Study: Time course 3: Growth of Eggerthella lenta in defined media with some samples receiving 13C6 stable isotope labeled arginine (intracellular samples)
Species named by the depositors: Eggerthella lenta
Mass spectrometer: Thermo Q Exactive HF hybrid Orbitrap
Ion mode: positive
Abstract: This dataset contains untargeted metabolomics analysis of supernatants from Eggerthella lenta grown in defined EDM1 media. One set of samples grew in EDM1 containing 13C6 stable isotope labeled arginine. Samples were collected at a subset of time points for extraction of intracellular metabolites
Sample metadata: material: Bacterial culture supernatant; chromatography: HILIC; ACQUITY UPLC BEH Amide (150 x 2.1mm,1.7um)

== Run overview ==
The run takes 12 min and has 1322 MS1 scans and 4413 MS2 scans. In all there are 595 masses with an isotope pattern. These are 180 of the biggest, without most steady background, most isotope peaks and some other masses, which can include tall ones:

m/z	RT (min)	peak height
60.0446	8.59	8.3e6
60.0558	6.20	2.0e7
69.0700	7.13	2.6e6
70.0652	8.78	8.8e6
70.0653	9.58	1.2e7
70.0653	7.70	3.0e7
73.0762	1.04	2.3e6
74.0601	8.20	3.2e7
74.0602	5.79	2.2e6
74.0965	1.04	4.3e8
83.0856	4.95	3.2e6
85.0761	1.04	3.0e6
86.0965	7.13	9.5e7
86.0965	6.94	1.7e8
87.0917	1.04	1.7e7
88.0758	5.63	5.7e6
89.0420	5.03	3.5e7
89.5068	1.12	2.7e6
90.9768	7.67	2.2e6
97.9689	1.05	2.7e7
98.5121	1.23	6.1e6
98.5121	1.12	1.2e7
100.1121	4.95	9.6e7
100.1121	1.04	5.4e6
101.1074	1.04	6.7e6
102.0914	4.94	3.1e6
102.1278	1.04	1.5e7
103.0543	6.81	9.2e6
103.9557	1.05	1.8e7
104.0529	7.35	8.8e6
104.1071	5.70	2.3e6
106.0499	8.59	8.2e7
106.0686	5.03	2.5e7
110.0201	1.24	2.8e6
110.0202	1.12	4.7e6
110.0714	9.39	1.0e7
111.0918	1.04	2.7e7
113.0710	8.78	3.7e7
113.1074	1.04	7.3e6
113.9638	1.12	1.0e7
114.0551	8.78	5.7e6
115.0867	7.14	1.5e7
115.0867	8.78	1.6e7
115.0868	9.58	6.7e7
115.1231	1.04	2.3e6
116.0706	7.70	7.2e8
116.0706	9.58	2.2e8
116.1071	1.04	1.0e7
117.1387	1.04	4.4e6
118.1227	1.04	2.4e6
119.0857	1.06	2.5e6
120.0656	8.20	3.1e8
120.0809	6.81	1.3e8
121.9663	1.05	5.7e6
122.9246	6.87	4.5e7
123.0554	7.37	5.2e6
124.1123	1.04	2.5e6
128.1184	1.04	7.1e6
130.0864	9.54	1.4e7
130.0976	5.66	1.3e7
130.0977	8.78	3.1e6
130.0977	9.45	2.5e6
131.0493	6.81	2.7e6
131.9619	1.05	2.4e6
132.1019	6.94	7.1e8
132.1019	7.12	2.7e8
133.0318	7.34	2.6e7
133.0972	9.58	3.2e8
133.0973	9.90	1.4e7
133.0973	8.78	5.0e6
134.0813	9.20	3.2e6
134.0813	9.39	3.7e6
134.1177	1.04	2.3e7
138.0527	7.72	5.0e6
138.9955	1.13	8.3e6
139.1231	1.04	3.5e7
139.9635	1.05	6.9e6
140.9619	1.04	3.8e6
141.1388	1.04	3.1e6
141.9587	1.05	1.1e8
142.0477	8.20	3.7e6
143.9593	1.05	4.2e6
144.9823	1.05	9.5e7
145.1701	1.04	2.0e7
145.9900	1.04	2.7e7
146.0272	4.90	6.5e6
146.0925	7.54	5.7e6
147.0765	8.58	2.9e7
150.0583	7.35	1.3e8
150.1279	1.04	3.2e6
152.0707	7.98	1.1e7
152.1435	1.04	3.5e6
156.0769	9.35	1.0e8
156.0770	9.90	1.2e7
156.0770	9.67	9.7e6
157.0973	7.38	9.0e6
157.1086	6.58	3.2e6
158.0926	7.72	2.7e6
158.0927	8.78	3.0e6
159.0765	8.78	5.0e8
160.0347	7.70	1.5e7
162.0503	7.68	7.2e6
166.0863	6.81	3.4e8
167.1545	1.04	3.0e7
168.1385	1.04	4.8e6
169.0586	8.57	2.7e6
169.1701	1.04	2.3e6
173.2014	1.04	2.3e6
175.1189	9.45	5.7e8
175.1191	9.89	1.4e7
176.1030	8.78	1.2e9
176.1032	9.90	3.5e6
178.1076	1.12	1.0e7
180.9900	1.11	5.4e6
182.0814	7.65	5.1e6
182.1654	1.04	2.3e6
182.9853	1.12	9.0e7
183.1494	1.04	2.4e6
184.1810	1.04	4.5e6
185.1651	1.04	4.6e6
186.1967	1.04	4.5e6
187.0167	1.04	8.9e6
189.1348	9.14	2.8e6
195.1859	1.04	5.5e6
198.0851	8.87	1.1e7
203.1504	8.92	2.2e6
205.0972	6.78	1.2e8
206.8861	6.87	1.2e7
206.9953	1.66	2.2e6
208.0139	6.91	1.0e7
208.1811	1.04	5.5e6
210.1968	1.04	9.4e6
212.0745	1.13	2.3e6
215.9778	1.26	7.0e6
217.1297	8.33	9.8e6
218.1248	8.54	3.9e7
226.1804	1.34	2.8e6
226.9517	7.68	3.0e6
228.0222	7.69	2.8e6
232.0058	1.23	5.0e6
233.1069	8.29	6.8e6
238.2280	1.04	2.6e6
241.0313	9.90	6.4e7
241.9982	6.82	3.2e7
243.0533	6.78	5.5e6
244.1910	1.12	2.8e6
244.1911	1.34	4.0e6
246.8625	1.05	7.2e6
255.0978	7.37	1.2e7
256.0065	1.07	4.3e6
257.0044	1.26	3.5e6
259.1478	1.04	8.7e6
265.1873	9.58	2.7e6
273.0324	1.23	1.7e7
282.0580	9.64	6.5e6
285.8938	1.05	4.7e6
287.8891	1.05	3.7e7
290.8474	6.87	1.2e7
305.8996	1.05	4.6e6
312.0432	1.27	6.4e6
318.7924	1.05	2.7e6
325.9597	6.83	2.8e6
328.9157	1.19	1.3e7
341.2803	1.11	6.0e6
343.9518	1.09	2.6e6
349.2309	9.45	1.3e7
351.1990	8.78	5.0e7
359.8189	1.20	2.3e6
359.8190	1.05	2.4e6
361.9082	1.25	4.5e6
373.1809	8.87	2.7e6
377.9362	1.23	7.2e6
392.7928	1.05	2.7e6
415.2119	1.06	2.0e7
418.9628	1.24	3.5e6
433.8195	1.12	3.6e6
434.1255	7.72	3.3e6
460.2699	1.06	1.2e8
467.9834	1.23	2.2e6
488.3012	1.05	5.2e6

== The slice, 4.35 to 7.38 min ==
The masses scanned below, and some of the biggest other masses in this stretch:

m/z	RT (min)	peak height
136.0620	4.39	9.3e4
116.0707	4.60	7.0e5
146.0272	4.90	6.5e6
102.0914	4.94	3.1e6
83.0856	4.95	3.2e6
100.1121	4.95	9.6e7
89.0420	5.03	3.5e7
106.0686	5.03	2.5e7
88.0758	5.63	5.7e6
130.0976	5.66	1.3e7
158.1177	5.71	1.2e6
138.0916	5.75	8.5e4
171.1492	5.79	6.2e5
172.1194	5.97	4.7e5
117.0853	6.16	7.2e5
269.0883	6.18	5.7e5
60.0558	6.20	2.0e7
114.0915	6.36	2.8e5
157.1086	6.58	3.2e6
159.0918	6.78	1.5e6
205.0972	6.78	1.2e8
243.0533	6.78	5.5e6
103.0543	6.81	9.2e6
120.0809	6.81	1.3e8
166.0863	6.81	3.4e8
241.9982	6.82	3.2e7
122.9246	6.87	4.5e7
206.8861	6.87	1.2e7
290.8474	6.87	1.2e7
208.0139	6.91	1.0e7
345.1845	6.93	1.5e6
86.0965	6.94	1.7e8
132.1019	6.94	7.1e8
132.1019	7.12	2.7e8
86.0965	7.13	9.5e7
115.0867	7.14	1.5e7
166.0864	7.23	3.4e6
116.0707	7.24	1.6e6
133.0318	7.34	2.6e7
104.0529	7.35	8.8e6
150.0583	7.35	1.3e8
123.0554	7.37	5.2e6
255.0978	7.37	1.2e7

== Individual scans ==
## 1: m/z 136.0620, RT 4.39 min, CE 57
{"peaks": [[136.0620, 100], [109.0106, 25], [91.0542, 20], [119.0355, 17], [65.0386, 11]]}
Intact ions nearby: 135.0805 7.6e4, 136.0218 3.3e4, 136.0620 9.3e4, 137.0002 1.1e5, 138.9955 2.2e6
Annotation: The ion is C5H6N5+.

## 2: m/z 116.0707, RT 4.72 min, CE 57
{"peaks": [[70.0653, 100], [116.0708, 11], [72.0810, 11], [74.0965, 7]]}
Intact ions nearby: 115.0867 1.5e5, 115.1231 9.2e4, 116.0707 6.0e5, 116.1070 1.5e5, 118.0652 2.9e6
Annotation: Ion C5H10NO2+, likely [M+H]+ of C5H9NO2; structure open. Class: Carboxylic acids and derivatives.
Assigned peaks: 70.0653 C4H8N+ loss of CH2O2; 72.0810 C4H10N+ loss of CO2; 116.0708 C5H10NO2+ (precursor)
Chance of each structure for C5H9NO2 [M+H]+: Proline, O=C(O)C1CCCN1 (0.32); Allylglycine, C=CCC(N)C(=O)O (0.04); not listed (0.64)

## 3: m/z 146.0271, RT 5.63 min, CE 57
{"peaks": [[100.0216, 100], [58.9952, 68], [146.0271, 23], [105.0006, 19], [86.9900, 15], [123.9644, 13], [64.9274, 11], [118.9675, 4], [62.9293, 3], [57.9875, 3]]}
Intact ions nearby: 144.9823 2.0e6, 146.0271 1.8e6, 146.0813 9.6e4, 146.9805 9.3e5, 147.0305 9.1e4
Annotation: The ion is C5H8NO2S+.
Assigned peaks: 58.9952 C2H3S+ loss of C3H5NO2; 86.9900 C3H3OS+ loss of C2H5NO; 100.0216 C4H6NS+ loss of CH2O2; 105.0006 C3H5O2S+ loss of C2H3N; 146.0271 C5H8NO2S+ (precursor)

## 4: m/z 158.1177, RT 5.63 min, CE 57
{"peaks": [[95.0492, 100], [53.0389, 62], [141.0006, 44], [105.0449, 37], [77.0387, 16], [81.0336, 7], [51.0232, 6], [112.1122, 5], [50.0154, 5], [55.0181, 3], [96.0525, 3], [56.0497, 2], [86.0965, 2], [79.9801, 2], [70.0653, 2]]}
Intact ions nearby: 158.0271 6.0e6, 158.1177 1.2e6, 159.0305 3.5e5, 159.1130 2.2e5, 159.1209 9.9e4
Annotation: The ion is C8H16NO2+.
Assigned peaks: 51.0232 C4H3+; 53.0389 C4H5+ loss of C4H11NO2; 77.0387 C6H5+; 81.0336 C5H5O+; 95.0492 C6H7O+; 112.1122 C7H14N+ loss of CH2O2

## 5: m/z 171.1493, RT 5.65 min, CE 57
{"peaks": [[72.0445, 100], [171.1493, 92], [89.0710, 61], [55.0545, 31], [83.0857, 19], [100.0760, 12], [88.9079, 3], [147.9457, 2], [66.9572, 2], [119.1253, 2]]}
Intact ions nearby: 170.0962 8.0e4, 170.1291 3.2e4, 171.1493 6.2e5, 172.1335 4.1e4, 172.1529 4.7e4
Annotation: Tentatively 3-Cyclohexyl-1,1-dimethylurea, CN(C)C(=O)NC1CCCCC1 (C9H18N2O, [M+H]+).
Assigned peaks: 55.0545 C4H7+ loss of C5H12N2O; 72.0445 C3H6NO+ loss of C6H13N; 83.0857 C6H11+ loss of C3H8N2O; 89.0710 C3H9N2O+ loss of C6H10; 100.0760 C5H10NO+ loss of C4H9N; 171.1493 C9H19N2O+ (precursor)
Chance of each structure for C9H18N2O [M+H]+: 3-Cyclohexyl-1,1-dimethylurea, CN(C)C(=O)NC1CCCCC1 (0.59); not listed (0.41)

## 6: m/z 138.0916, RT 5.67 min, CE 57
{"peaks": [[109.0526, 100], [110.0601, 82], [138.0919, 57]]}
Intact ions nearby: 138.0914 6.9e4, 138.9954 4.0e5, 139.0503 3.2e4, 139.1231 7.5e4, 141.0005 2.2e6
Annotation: Ion C8H12NO+, likely [M+H]+ of C8H11NO; structure open.
Assigned peaks: 109.0526 C6H7NO+•; 110.0601 C6H8NO+ loss of C2H4; 138.0919 C8H12NO+ (precursor)
Chance of each structure for C8H11NO [M+H]+: 4-(ethylamino)phenol, CCNc1ccc(O)cc1 (0.10); not listed (0.90)

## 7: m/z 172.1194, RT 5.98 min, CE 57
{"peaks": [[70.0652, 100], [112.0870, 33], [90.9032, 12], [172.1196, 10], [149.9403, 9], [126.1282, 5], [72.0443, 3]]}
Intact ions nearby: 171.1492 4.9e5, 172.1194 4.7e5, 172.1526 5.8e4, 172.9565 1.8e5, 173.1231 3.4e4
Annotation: Ion C6H14N5O+, likely [M+H]+ of C6H13N5O; structure open.
Assigned peaks: 70.0652 C4H8N+ loss of C2H6N4O; 112.0870 C5H10N3+ loss of CH4N2O; 172.1196 C6H14N5O+ (precursor)

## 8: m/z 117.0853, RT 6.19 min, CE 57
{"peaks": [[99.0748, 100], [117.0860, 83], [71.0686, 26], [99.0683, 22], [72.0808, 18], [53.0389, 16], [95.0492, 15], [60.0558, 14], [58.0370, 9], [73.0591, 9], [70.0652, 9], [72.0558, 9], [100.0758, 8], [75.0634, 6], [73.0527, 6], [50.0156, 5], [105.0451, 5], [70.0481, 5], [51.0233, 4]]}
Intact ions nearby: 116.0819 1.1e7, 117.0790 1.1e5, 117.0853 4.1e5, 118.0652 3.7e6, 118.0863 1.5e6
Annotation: The ion is C4H10N3O+. The selected precursor is its M+1 isotope peak.

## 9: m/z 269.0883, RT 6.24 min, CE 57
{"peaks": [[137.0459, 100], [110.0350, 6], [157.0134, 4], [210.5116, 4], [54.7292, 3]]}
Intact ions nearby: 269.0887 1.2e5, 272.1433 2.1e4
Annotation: Ion C10H13N4O5+, likely [M+H]+ of C10H12N4O5; structure open.
Assigned peaks: 110.0350 C4H4N3O+ loss of C6H9NO4; 137.0459 C5H5N4O+ loss of C5H8O4
Chance of each structure for C10H12N4O5 [M+H]+: Inosine, O=c1nc[nH]c2c1ncn2C1OC(CO)C(O)C1O (0.44); Allopurinol riboside, OCC1OC(n2ncc3c(O)ncnc32)C(O)C1O (0.06); 2-(6-hydroxypurin-9-yl)oxane-3,4,5-triol, Oc1ncnc2c1ncn2C1OCC(O)C(O)C1O (0.04); not listed (0.46)

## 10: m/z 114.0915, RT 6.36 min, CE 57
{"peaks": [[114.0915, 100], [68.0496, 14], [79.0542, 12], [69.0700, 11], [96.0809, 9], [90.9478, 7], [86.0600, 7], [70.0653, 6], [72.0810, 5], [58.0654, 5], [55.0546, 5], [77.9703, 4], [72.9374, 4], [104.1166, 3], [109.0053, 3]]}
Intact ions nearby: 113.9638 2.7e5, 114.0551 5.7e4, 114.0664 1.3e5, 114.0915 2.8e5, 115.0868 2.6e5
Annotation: Tentatively Caprolactam, OC1=NCCCCC1 (C6H11NO, [M+H]+). The spectrum may be mixed.
Assigned peaks: 55.0546 C4H7+ loss of C2H5NO; 58.0654 C3H8N+ loss of C3H4O; 68.0496 C4H6N+ loss of C2H6O; 69.0700 C5H9+ loss of CH3NO; 70.0653 C4H8N+ loss of C2H4O; 72.0810 C4H10N+ loss of C2H2O; 79.0542 C6H7+ loss of H2O + NH3; 86.0600 C4H8NO+ loss of C2H4; 96.0809 C6H10N+ loss of H2O; 114.0915 C6H12NO+ (precursor)
Chance of each structure: Caprolactam, OC1=NCCCCC1 as [M+H]+ (0.51); Aminocaproic acid, NCCCCCC(=O)O as [M+H-H2O]+ (0.06); not listed (0.43)

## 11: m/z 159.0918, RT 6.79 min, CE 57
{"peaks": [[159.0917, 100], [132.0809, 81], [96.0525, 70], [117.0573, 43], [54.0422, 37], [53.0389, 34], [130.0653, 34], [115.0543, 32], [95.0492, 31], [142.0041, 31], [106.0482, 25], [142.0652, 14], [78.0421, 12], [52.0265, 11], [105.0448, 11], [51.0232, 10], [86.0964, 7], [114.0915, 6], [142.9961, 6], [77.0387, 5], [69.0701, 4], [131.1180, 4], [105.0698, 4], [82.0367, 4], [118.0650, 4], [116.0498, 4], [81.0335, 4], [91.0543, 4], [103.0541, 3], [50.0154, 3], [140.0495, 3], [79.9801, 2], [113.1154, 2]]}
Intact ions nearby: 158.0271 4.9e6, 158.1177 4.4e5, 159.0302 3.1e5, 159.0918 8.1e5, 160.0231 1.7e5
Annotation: Ion C10H11N2+, likely [M+CH3CN+H]+ of C8H7N; structure open. This ion alone may not settle the call.
Assigned peaks: 51.0232 C4H3+ loss of C6H8N2; 53.0389 C4H5+ loss of C6H6N2; 77.0387 C6H5+ loss of C4H6N2; 91.0543 C7H7+ loss of C3H4N2; 105.0448 C6H5N2+ loss of C4H6; 105.0698 C8H9+ loss of C2H2N2; 115.0543 C9H7+ loss of CH4N2; 116.0498 C8H6N+ loss of C2H5N; 117.0573 C8H7N+•; 118.0650 C8H8N+ loss of C2H3N; 130.0653 C9H8N+ loss of CH3N; 132.0809 C9H10N+ loss of HCN; 142.0652 C10H8N+ loss of NH3; 159.0917 C10H11N2+ (precursor)

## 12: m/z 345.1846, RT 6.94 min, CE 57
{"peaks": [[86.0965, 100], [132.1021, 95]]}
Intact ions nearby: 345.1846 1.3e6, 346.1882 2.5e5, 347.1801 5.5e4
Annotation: Ion formula probably C16H29N2O4S+.
Assigned peaks: 86.0965 C5H12N+; 132.1021 C6H14NO2+

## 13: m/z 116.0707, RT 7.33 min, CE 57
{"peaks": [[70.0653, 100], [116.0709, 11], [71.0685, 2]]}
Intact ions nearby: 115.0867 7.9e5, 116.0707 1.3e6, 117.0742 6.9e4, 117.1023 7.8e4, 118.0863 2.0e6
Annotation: C5H9NO2, seen as [M+H]+; assigned to Proline, O=C(O)C1CCCN1.
Assigned peaks: 70.0653 C4H8N+ pyrrolinium (proline/pyrrolidine immonium); 116.0709 C5H10NO2+ (precursor)
Chance of each structure for C5H9NO2 [M+H]+: Proline, O=C(O)C1CCCN1 (0.92); not listed (0.08)

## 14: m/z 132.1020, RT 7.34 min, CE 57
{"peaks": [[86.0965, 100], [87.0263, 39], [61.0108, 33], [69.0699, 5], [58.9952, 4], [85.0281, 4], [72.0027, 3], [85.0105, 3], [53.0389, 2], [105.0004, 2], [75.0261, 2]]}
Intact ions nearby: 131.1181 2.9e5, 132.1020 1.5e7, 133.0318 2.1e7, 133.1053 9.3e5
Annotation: Ion C6H14NO2+, likely [M+H]+ of C6H13NO2; structure open.
Assigned peaks: 69.0699 C5H9+ loss of CH5NO2; 86.0965 C5H12N+ loss of CH2O2
Chance of each structure for C6H13NO2 [M+H]+: Leucine, CC(C)CC(N)C(=O)O (0.28); Isoleucine, CCC(C)C(N)C(=O)O (0.13); Norleucine, CCCCC(N)C(=O)O (0.03); not listed (0.56)

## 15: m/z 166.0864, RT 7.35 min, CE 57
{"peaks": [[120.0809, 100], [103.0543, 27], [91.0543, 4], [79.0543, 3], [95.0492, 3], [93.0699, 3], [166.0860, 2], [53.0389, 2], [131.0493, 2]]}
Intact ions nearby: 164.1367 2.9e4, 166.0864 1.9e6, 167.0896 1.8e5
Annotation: Putatively Phenylalanine (C9H11NO2, [M+H]+): NC(Cc1ccccc1)C(=O)O.
Assigned peaks: 53.0389 C4H5+ loss of C5H7NO2; 79.0543 C6H7+ from *c1ccccc1; 91.0543 C7H7+ benzyl/tropylium; 93.0699 C7H9+ from *Cc1ccccc1; 95.0492 C6H7O+ loss of C3H5NO; 103.0543 C8H7+ loss of CH5NO2; 120.0809 C8H10N+ phenylalanine immonium; 166.0860 C9H12NO2+ (precursor)

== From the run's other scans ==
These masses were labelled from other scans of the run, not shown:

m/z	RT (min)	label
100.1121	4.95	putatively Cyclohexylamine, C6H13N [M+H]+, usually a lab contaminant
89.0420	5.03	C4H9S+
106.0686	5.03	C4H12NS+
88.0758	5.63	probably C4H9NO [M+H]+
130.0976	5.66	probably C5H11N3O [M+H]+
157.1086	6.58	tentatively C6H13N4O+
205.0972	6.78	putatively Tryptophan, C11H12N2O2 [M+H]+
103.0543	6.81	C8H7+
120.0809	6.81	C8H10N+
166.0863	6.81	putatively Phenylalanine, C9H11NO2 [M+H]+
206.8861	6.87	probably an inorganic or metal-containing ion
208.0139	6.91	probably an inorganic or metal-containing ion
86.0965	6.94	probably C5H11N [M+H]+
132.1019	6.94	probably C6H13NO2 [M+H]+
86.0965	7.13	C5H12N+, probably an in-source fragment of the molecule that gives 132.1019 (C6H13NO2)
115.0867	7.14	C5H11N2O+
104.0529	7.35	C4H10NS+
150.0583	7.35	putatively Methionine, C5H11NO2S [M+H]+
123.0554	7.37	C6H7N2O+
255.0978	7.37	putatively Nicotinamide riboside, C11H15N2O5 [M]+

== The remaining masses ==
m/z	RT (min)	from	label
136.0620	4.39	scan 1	probably C5H6N5+
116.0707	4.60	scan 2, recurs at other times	probably C5H9NO2 [M+H]+ (perhaps background, or a peak's tail)
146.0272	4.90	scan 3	C5H8NO2S+
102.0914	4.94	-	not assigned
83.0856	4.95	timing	probably [M+H-NH3]+ of the molecule that gives 100.1121 (putatively Cyclohexylamine), usually a lab contaminant
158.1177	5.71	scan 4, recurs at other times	C8H16NO2+ (perhaps background, or a peak's tail)
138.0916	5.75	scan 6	probably C8H11NO [M+H]+
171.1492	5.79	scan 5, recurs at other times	tentatively 3-Cyclohexyl-1,1-dimethylurea, C9H18N2O [M+H]+ (perhaps background, or a peak's tail)
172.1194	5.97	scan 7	probably C6H13N5O [M+H]+
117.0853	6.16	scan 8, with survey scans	probably an isotope peak of 116.0819
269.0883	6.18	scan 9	probably C10H12N4O5 [M+H]+
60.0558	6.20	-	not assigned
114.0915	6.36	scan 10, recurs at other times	tentatively Caprolactam, C6H11NO [M+H]+ (the spectrum may be mixed), usually a lab contaminant (perhaps background, or a peak's tail)
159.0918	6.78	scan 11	probably C8H7N [M+CH3CN+H]+
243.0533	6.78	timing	probably [M+K]+ of the molecule that gives 205.0972 (putatively Tryptophan)
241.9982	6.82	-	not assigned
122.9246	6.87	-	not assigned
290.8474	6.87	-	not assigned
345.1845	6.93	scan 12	tentatively C16H29N2O4S+
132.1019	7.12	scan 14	probably C6H13NO2 [M+H]+
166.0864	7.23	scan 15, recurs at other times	putatively Phenylalanine, C9H11NO2 [M+H]+ (perhaps background, or a peak's tail)
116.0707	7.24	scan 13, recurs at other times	Proline, C5H9NO2 [M+H]+ (perhaps background, or a peak's tail)
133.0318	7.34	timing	probably [M+H-NH3]+ of the molecule that gives 150.0583 (putatively Methionine)

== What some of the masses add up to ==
- At 4.95 min, 2 masses probably come from one molecule, putatively Cyclohexylamine (C6H13N), usually a lab contaminant: 100.1121 [M+H]+ and 83.0856 [M+H-NH3]+.
- At 6.78 min, 2 masses probably come from one molecule, putatively Tryptophan (C11H12N2O2): 205.0972 [M+H]+ and 243.0533 [M+K]+.
- At 7.12 min, 2 masses probably come from one molecule, C6H13NO2: 132.1019 [M+H]+ and 86.0965 fragment.
- At 7.35 min, 2 masses probably come from one molecule, putatively Methionine (C5H11NO2S): 150.0583 [M+H]+ and 133.0318 [M+H-NH3]+.